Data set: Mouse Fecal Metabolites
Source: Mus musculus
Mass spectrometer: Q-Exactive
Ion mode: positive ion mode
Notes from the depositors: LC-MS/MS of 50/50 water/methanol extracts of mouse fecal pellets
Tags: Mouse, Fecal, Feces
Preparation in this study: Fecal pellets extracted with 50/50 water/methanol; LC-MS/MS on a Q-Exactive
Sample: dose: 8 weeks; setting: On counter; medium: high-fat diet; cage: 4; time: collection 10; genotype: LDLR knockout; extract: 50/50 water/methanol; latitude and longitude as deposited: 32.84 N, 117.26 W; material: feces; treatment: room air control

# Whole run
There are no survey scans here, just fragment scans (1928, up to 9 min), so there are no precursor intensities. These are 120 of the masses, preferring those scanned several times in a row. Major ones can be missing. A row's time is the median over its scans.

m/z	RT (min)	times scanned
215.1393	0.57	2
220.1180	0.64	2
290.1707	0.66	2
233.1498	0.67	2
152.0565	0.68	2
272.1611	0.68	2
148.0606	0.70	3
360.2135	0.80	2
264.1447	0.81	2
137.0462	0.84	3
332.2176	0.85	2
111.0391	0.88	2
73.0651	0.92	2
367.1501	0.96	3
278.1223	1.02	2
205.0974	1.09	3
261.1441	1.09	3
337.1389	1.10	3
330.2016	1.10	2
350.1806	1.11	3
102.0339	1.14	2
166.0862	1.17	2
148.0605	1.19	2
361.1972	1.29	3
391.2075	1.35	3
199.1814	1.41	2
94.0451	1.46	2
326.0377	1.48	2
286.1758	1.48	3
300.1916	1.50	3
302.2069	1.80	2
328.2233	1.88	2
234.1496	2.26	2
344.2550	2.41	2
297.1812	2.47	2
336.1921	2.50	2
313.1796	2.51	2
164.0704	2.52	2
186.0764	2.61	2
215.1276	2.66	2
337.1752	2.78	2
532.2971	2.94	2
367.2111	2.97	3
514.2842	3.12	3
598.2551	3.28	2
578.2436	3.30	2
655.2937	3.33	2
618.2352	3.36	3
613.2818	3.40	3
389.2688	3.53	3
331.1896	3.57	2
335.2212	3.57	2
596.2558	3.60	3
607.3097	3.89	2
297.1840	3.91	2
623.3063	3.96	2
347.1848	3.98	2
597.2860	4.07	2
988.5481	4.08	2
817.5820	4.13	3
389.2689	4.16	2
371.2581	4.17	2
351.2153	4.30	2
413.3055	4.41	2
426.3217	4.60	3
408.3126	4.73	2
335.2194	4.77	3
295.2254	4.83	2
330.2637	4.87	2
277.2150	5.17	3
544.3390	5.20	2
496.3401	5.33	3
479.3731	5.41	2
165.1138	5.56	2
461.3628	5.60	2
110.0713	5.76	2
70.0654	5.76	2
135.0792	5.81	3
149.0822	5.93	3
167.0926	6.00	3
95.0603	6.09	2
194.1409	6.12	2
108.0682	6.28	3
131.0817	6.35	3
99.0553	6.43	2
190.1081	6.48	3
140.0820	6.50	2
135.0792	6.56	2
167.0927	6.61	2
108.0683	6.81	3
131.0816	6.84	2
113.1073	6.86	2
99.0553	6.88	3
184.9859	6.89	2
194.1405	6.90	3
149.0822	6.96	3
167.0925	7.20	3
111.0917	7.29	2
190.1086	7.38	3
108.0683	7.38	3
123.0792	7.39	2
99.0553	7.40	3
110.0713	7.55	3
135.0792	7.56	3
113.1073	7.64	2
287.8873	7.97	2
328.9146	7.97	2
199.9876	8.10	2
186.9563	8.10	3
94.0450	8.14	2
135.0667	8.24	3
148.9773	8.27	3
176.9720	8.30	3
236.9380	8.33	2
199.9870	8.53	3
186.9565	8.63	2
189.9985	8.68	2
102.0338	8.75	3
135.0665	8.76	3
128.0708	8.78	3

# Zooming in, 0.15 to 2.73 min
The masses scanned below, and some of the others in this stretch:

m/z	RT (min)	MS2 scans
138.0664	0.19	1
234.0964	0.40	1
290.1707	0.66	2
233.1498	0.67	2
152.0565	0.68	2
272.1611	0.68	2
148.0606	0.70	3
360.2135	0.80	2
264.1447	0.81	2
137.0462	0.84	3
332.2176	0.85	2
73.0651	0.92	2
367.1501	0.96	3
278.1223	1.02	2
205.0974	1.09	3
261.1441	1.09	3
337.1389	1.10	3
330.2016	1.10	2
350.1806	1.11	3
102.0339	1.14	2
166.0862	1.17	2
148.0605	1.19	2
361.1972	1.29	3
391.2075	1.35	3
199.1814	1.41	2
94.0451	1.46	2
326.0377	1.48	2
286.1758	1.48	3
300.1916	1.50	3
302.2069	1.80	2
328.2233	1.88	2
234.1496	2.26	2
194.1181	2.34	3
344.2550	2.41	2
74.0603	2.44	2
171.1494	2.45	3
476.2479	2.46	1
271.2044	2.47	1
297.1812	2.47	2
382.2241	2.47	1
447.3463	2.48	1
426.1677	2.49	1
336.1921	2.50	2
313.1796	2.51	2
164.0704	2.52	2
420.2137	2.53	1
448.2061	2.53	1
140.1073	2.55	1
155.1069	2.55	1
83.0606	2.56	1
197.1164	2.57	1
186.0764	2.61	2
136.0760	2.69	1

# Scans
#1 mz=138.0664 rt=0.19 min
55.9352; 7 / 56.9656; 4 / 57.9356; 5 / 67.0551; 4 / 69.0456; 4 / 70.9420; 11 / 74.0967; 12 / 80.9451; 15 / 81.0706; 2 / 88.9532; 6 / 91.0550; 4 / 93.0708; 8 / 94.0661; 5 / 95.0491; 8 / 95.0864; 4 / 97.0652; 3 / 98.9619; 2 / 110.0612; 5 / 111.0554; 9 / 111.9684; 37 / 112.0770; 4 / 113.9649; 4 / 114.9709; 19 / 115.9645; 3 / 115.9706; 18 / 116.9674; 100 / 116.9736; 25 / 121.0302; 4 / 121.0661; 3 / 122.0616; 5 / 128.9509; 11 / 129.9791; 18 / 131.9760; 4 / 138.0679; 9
By mass alone: 111.0554 C5H7N2O+, 110.0612 C6H8NO+, 74.0967 C4H12N+.

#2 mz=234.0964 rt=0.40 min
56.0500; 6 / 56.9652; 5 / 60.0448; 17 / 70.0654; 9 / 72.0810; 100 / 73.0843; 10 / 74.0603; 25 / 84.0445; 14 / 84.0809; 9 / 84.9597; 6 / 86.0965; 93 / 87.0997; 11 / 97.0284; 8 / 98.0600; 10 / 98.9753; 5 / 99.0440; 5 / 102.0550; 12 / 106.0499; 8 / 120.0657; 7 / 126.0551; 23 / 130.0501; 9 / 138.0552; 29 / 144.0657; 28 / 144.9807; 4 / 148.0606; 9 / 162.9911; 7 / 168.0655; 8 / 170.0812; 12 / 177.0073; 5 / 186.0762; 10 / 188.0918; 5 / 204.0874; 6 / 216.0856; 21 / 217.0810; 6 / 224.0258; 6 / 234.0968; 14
Ion formula probably C9H16NO6+.
Annotated peaks:
  56.0500 C3H6N+ (loss of C6H10O6)
  60.0448 C2H6NO+ (loss of C7H10O5)
  70.0654 C4H8N+ (loss of C5H8O6)
  72.0810 C4H10N+ (loss of C5H6O6)
  74.0603 C3H8NO+ (loss of C6H8O5)
  84.0445 C4H6NO+ (loss of C5H10O5)
  84.0809 C5H10N+ (loss of C4H6O6)
  86.0965 C5H12N+ (loss of C4H4O6)
  97.0284 C5H5O2+ (loss of C4H11NO4)
  98.0600 C5H8NO+ (loss of C4H8O5)
  99.0440 C5H7O2+ (loss of C4H9NO4)
  102.0550 C4H8NO2+ (loss of C5H8O4)
  106.0499 C3H8NO3+ (loss of C6H8O3)
  120.0657 C4H10NO3+ (loss of C5H6O3)
  126.0551 C6H8NO2+ (loss of C3H8O4)
  130.0501 C5H8NO3+ (loss of C4H8O3)
  138.0552 C7H8NO2+
  144.0657 C6H10NO3+ (loss of C3H6O3)
  148.0606 C5H10NO4+ (loss of C4H6O2)
  168.0655 C8H10NO3+
  170.0812 C8H12NO3+ (loss of CH2O2 + H2O)
  186.0762 C8H12NO4+ (loss of CH4O2)
  188.0918 C8H14NO4+ (loss of CH2O2)
  204.0874 C8H14NO5+ (loss of CH2O)
  216.0856 C9H14NO5+ (loss of H2O)
  234.0968 C9H16NO6+ precursor

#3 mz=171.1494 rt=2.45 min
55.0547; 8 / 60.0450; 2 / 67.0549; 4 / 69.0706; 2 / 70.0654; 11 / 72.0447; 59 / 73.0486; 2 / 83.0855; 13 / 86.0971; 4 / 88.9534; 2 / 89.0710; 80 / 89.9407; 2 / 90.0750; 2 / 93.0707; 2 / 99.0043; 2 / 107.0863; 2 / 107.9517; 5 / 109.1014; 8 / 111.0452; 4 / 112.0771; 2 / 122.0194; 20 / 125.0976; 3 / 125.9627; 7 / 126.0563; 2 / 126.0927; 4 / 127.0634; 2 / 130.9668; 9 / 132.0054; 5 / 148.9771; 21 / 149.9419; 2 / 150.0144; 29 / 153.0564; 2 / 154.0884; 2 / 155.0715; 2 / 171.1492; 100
Tentatively 3-Cyclohexyl-1,1-dimethylurea, CN(C)C(=O)NC1CCCCC1 (C9H18N2O, [M+H]+).
Annotated peaks:
  55.0547 C4H7+ (loss of C5H12N2O)
  67.0549 C5H7+ (loss of C4H12N2O)
  70.0654 C4H8N+ (loss of C5H11NO)
  72.0447 C3H6NO+ (loss of C6H13N)
  83.0855 C6H11+ (loss of C3H8N2O)
  86.0971 C5H12N+ (loss of C4H7NO)
  89.0710 C3H9N2O+ (loss of C6H10)
  109.1014 C8H13+ (loss of CH6N2O)
  171.1492 C9H19N2O+ precursor
Ranked candidates for C9H18N2O [M+H]+:
  3-Cyclohexyl-1,1-dimethylurea, CN(C)C(=O)NC1CCCCC1, p=0.61
  other, p=0.39

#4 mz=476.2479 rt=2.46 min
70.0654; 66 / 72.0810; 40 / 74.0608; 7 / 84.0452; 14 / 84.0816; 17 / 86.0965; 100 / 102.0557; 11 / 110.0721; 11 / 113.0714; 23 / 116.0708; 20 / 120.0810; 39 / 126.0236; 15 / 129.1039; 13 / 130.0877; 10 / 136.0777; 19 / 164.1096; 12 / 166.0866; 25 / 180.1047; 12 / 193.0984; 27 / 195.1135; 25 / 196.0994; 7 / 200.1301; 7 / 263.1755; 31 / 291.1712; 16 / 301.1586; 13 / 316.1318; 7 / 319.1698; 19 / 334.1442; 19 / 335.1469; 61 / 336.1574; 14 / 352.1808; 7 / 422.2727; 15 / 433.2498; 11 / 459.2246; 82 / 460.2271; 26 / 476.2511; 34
By mass alone: 120.0810 C8H10N+, 116.0708 C5H10NO2+, 113.0714 C5H9N2O+, 102.0557 C4H8NO2+, 86.0965 C5H12N+, 84.0816 C5H10N+, 84.0452 C4H6NO+, 74.0608 C3H8NO+, 72.0810 C4H10N+, 70.0654 C4H8N+. Commonly read as 120.0810 (phenylalanine immonium), 86.0965 (leucine or isoleucine immonium), 84.0816 (lysine or pipecolate immonium), though other structures fit.

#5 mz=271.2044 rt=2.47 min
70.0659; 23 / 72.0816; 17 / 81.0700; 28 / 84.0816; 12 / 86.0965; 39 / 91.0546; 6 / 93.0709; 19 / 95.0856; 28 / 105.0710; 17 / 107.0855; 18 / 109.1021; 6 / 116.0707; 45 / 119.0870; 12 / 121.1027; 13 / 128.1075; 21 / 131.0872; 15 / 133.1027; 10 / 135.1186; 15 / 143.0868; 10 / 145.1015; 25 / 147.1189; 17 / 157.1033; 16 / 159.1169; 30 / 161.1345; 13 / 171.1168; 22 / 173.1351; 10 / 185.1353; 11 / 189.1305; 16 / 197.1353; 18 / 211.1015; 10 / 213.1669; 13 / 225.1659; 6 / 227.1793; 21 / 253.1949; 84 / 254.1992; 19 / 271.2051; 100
Precursor loses H2O to 253.1949. By mass alone: 171.1168 C13H15+, 159.1169 C12H15+, 145.1015 C11H13+, 109.1021 C8H13+, 107.0855 C8H11+, 105.0710 C8H9+, 95.0856 C7H11+, 93.0709 C7H9+, 91.0546 C7H7+, 84.0816 C5H10N+, 81.0700 C6H9+, 72.0816 C4H10N+, 70.0659 C4H8N+. Commonly read as 70.0659 (proline immonium), though other structures fit.

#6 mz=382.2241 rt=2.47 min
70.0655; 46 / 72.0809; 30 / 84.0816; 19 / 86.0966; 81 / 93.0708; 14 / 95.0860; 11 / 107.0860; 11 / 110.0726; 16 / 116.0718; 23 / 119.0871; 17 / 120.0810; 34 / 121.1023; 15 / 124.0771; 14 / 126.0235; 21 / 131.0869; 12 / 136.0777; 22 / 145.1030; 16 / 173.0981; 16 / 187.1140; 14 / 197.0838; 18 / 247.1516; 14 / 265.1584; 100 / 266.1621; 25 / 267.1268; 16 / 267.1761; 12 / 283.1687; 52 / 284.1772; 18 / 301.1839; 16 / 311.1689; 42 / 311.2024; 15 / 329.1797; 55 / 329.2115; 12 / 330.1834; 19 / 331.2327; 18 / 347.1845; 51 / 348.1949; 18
Ion formula probably C20H32NO6+. This scan alone may not settle the call.
Annotated peaks:
  93.0708 C7H9+
  95.0860 C7H11+
  107.0860 C8H11+
  121.1023 C9H13+
  131.0869 C10H11+
  265.1584 C19H21O+
  267.1761 C19H23O+
  283.1687 C19H23O2+
  347.1845 C20H27O5+ (loss of H2O + NH3)

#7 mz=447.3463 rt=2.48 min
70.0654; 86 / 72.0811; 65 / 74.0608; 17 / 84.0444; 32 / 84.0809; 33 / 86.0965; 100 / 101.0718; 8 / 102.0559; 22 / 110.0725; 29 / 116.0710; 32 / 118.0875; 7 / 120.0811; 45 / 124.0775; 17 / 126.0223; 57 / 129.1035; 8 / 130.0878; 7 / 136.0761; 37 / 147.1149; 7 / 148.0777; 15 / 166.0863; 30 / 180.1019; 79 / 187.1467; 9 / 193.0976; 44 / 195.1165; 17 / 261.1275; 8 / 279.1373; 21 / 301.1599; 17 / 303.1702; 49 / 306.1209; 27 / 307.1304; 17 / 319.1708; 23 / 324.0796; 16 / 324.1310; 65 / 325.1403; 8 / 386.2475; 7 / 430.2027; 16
By mass alone: 129.1035 C6H13N2O+, 120.0811 C8H10N+, 118.0875 C5H12NO2+, 116.0710 C5H10NO2+, 102.0559 C4H8NO2+, 101.0718 C4H9N2O+, 86.0965 C5H12N+, 84.0809 C5H10N+, 84.0444 C4H6NO+, 74.0608 C3H8NO+, 72.0811 C4H10N+, 70.0654 C4H8N+. Commonly read as 120.0811 (phenylalanine immonium), 86.0965 (leucine or isoleucine immonium), 84.0809 (lysine or pipecolate immonium), though other structures fit.

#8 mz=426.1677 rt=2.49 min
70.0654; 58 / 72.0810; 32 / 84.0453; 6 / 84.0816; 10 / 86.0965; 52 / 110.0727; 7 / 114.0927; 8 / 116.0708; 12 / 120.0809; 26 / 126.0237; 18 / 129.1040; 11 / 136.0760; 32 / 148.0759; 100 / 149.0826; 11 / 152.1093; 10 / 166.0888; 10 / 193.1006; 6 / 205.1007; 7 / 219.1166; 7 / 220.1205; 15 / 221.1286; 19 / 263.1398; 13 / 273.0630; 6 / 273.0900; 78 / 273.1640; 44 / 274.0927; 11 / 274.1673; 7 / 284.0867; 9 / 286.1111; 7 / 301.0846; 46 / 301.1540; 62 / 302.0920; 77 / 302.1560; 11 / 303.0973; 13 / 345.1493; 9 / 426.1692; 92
By mass alone: 120.0809 C8H10N+, 116.0708 C5H10NO2+, 86.0965 C5H12N+, 84.0816 C5H10N+, 84.0453 C4H6NO+, 72.0810 C4H10N+, 70.0654 C4H8N+. Commonly read as 120.0809 (phenylalanine immonium), 86.0965 (leucine or isoleucine immonium), 70.0654 (proline immonium), though other structures fit.

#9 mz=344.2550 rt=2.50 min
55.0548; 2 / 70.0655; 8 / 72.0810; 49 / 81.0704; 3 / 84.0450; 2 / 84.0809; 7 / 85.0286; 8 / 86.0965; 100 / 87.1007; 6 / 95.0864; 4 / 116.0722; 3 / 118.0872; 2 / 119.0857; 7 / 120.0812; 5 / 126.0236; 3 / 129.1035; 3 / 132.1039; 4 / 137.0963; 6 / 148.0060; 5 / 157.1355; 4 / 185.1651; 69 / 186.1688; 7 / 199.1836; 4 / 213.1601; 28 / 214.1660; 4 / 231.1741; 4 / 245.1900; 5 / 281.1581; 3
Ion C17H34N3O4+, likely [M+H]+ of C17H33N3O4; structure open. Likely class: Polypeptides.
Annotated peaks:
  70.0655 C4H8N+
  72.0810 C4H10N+
  84.0809 C5H10N+
  85.0286 C4H5O2+
  86.0965 C5H12N+
  119.0857 C9H11+
  120.0812 C8H10N+
  137.0963 C9H13O+
  185.1651 C10H21N2O+ (loss of C7H13NO3)
  213.1601 C11H21N2O2+ (loss of C6H13NO2)
Ranked candidates for C17H33N3O4 [M+H]+:
  Val-Ile-Ile, CCC(C)C(NC(=O)C(NC(=O)C(N)C(C)C)C(C)CC)C(=O)O, p=0.06
  Val-Ile-Leu, CCC(C)C(NC(=O)C(N)C(C)C)C(=O)NC(CC(C)C)C(=O)O, p=0.04
  Val-Leu-Ile, CCC(C)C(NC(=O)C(CC(C)C)NC(=O)C(N)C(C)C)C(=O)O, p=0.03
  other, p=0.87

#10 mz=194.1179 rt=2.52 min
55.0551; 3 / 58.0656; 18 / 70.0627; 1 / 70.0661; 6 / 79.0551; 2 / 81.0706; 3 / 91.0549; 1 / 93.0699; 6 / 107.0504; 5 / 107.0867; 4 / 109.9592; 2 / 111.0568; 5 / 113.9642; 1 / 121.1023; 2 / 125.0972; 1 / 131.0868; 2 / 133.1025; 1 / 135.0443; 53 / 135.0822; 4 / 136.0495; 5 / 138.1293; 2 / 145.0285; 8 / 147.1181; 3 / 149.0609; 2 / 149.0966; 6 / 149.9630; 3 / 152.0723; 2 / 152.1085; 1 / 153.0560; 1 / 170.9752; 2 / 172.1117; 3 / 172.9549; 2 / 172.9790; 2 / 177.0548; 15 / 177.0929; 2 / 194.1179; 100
Ion formula probably C11H16NO2+.
Annotated peaks:
  55.0551 C4H7+ (loss of C7H9NO2)
  58.0656 C3H8N+ (loss of C8H8O2)
  70.0661 C4H8N+ (loss of C7H8O2)
  81.0706 C6H9+ (loss of C5H7NO2)
  93.0699 C7H9+ (loss of C4H7NO2)
  107.0504 C7H7O+ (loss of C4H9NO)
  107.0867 C8H11+ (loss of C3H5NO2)
  135.0443 C8H7O2+ (loss of C3H9N)
  149.0966 C10H13O+ (loss of CH3NO)
  194.1179 C11H16NO2+ precursor
Ranked candidates for C11H16NO2 [M]+:
  (4-carboxyphenyl)methyl-trimethylazanium, C[N+](C)(C)Cc1ccc(C(=O)O)cc1, p=0.16
  other, p=0.84

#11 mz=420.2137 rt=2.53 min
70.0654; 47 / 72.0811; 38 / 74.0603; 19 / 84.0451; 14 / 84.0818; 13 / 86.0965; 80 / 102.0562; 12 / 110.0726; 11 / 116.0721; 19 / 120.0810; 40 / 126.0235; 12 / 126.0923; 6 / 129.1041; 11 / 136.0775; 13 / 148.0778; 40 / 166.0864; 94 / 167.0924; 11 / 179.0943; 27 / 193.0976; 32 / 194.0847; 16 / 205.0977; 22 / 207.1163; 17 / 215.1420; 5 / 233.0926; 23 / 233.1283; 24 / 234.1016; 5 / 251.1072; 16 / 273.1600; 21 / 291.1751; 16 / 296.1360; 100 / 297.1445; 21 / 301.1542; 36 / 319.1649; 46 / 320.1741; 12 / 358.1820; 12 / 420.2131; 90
By mass alone: 126.0923 C7H12NO+, 120.0810 C8H10N+, 102.0562 C4H8NO2+, 86.0965 C5H12N+, 84.0818 C5H10N+, 84.0451 C4H6NO+, 74.0603 C3H8NO+, 72.0811 C4H10N+, 70.0654 C4H8N+. Commonly read as 120.0810 (phenylalanine immonium), 86.0965 (leucine or isoleucine immonium), 70.0654 (proline immonium), though other structures fit. Tentative formulas, best first: C21H30N3O6+, score 0.16.

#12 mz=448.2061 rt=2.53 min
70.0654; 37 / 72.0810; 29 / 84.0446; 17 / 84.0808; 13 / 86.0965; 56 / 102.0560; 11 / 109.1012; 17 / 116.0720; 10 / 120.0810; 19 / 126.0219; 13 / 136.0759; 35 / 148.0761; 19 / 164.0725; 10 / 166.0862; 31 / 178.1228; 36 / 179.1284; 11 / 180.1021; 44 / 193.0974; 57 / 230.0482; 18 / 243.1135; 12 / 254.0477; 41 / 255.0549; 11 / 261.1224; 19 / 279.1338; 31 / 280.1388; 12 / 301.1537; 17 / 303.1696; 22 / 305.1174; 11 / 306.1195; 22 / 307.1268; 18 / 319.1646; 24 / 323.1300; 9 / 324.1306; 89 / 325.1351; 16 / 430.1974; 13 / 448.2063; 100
Ion formula probably C20H31N3NaO7+. Another ion of the same compound would help confirm this.
Annotated peaks:
  70.0654 C4H8N+
  72.0810 C4H10N+
  84.0446 C4H6NO+
  84.0808 C5H10N+
  86.0965 C5H12N+
  102.0560 C4H8NO2+
  109.1012 C8H13+
  116.0720 C5H10NO2+
  120.0810 C8H10N+
  136.0759 C8H10NO+
  148.0761 C9H10NO+
  166.0862 C9H12NO2+
  178.1228 C11H16NO+
  180.1021 C10H14NO2+
  430.1974 C20H29N3NaO6+ (loss of H2O)
  448.2063 C20H31N3NaO7+ precursor

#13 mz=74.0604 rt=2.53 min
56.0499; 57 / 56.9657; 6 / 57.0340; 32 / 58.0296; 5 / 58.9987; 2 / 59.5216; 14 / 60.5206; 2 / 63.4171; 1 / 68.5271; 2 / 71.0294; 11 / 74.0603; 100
Ion C3H8NO+, likely [M+H]+ of C3H7NO; structure open.
Annotated peaks:
  56.0499 C3H6N+ (loss of H2O)
  57.0340 C3H5O+ (loss of NH3)
  58.0296 C2H4NO+ (loss of CH4)
  74.0603 C3H8NO+ precursor
Ranked candidates for C3H7NO [M+H]+:
  Aminoacetone, CC(=O)CN, p=0.26
  Propanamide, CCC(N)=O, p=0.04
  3-Aminopropanal, NCCC=O, p=0.03
  other, p=0.67

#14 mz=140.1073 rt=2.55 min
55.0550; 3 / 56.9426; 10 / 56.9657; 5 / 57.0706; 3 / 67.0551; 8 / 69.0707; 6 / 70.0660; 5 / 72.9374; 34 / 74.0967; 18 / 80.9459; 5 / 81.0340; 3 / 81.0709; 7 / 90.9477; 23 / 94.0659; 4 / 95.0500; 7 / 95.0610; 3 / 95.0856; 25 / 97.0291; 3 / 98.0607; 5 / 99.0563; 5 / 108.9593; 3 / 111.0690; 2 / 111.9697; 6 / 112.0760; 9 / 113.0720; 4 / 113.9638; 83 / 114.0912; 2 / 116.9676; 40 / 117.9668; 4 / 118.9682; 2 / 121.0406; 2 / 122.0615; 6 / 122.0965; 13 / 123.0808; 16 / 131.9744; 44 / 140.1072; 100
Ion formula probably C8H14NO+.

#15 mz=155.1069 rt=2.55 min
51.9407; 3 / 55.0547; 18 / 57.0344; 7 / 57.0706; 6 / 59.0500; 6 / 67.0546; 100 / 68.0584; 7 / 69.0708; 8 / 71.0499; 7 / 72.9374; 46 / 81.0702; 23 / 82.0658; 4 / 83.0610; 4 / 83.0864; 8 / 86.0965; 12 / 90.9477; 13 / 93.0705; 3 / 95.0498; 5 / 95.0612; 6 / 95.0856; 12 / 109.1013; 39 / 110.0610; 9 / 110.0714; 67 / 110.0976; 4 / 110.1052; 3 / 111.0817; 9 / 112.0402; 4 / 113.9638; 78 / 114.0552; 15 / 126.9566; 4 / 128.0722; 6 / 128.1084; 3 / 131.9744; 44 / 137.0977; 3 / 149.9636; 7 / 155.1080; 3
Precursor loses CH2O2 to 109.1013, C2H4O2 to 95.0856. By mass alone: 111.0817 C7H11O+, 110.0610 C6H8NO+, 109.1013 C8H13+, 95.0856 C7H11+, 95.0612 C5H7N2+, 86.0965 C5H12N+, 83.0864 C6H11+, 81.0702 C6H9+, 71.0499 C4H7O+, 69.0708 C5H9+, 67.0546 C5H7+, 59.0500 C3H7O+, 57.0706 C4H9+, 57.0344 C3H5O+, 55.0547 C4H7+.

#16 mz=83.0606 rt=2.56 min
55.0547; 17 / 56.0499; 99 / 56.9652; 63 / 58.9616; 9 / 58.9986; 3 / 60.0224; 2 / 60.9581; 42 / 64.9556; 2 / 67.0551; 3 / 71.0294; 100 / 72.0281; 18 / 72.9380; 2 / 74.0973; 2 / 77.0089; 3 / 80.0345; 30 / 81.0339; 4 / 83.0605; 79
Composition C4H7N2+; not identified further. This scan alone may not settle the call. Much of the strong signal is not assigned to this ion.

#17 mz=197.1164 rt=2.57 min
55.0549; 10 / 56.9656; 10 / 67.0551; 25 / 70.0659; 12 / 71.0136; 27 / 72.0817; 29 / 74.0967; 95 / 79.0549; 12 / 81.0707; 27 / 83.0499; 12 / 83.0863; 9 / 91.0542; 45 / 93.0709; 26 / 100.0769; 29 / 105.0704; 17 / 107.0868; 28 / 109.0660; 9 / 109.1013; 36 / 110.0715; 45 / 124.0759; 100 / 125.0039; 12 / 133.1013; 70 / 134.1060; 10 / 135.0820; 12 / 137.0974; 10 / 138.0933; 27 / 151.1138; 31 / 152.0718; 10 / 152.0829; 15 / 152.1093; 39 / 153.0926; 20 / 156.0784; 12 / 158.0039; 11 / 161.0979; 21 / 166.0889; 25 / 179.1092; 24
Precursor loses CH2O2 + H2O to 133.1013. By mass alone: 152.0718 C8H10NO2+, 133.1013 C10H13+, 109.1013 C8H13+, 105.0704 C8H9+, 93.0709 C7H9+, 91.0542 C7H7+, 83.0863 C6H11+, 83.0499 C5H7O+, 81.0707 C6H9+, 79.0549 C6H7+, 74.0967 C4H12N+, 72.0817 C4H10N+, 71.0136 C3H3O2+, 67.0551 C5H7+, 55.0549 C4H7+. Commonly read as 91.0542 (benzyl or tropylium), though other structures fit.

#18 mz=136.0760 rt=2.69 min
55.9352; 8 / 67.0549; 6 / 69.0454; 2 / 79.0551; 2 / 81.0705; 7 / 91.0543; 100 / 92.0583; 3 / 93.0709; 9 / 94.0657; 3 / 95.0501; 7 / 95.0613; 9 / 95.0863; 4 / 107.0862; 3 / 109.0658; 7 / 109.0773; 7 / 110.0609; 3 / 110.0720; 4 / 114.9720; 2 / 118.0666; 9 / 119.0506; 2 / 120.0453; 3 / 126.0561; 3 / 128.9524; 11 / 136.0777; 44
Composition C8H10NO+; not identified further. Possibly formed in the source.
Annotated peaks:
  67.0549 C5H7+ (loss of C3H3NO)
  81.0705 C6H9+ (loss of C2HNO)
  91.0543 C7H7+ (loss of CH3NO)
  93.0709 C7H9+ (loss of HNCO)
  95.0501 C6H7O+ (loss of C2H3N)
  109.0658 C7H9O+ (loss of HCN)

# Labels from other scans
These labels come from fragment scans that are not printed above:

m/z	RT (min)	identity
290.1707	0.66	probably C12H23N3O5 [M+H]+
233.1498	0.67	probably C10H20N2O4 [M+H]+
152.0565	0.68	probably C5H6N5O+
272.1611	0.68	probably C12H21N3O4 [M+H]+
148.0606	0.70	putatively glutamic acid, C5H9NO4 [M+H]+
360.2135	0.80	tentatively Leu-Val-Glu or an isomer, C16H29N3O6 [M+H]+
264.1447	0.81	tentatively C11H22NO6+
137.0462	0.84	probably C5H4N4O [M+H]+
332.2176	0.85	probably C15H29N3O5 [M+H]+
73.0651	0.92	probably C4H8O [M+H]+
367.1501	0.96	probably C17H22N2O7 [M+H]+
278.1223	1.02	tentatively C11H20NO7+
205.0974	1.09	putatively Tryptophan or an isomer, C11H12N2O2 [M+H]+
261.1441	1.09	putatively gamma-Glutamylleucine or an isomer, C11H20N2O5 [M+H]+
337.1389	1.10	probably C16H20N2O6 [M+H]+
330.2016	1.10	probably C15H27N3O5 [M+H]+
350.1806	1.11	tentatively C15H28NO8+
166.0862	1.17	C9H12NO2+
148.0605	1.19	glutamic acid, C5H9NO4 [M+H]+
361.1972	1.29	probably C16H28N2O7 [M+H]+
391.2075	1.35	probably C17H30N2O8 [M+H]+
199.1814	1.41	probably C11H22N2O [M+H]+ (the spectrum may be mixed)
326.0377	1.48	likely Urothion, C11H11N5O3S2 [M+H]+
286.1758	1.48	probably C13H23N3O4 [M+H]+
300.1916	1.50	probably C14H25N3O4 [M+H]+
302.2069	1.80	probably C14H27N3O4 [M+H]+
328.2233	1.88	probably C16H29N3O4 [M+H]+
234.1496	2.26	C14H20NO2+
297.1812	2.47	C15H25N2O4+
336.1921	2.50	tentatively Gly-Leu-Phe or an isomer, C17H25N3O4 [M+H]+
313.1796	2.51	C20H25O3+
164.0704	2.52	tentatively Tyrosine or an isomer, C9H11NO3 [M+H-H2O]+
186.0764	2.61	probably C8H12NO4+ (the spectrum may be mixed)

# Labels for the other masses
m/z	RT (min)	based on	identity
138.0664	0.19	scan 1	unlabelled
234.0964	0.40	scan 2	tentatively C9H16NO6+
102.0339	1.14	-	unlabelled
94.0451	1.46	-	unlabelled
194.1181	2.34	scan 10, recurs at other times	tentatively C11H16NO2+ (perhaps background, or a peak's tail)
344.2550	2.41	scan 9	probably C17H33N3O4 [M+H]+
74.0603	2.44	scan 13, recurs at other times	probably C3H7NO [M+H]+ (perhaps background, or a peak's tail)
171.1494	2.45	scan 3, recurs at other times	tentatively 3-Cyclohexyl-1,1-dimethylurea, C9H18N2O [M+H]+ (perhaps background, or a peak's tail)
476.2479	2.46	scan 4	unlabelled
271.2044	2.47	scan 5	unlabelled
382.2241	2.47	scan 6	tentatively C20H32NO6+
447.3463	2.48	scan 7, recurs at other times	unlabelled (perhaps background, or a peak's tail)
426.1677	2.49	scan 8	unlabelled
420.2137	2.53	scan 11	unlabelled
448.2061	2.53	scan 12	tentatively C20H31N3NaO7+
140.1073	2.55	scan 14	tentatively C8H14NO+
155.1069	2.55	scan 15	unlabelled
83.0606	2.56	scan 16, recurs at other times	probably C4H7N2+ (the spectrum may be mixed) (perhaps background, or a peak's tail)
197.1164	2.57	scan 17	unlabelled
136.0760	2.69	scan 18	C8H10NO+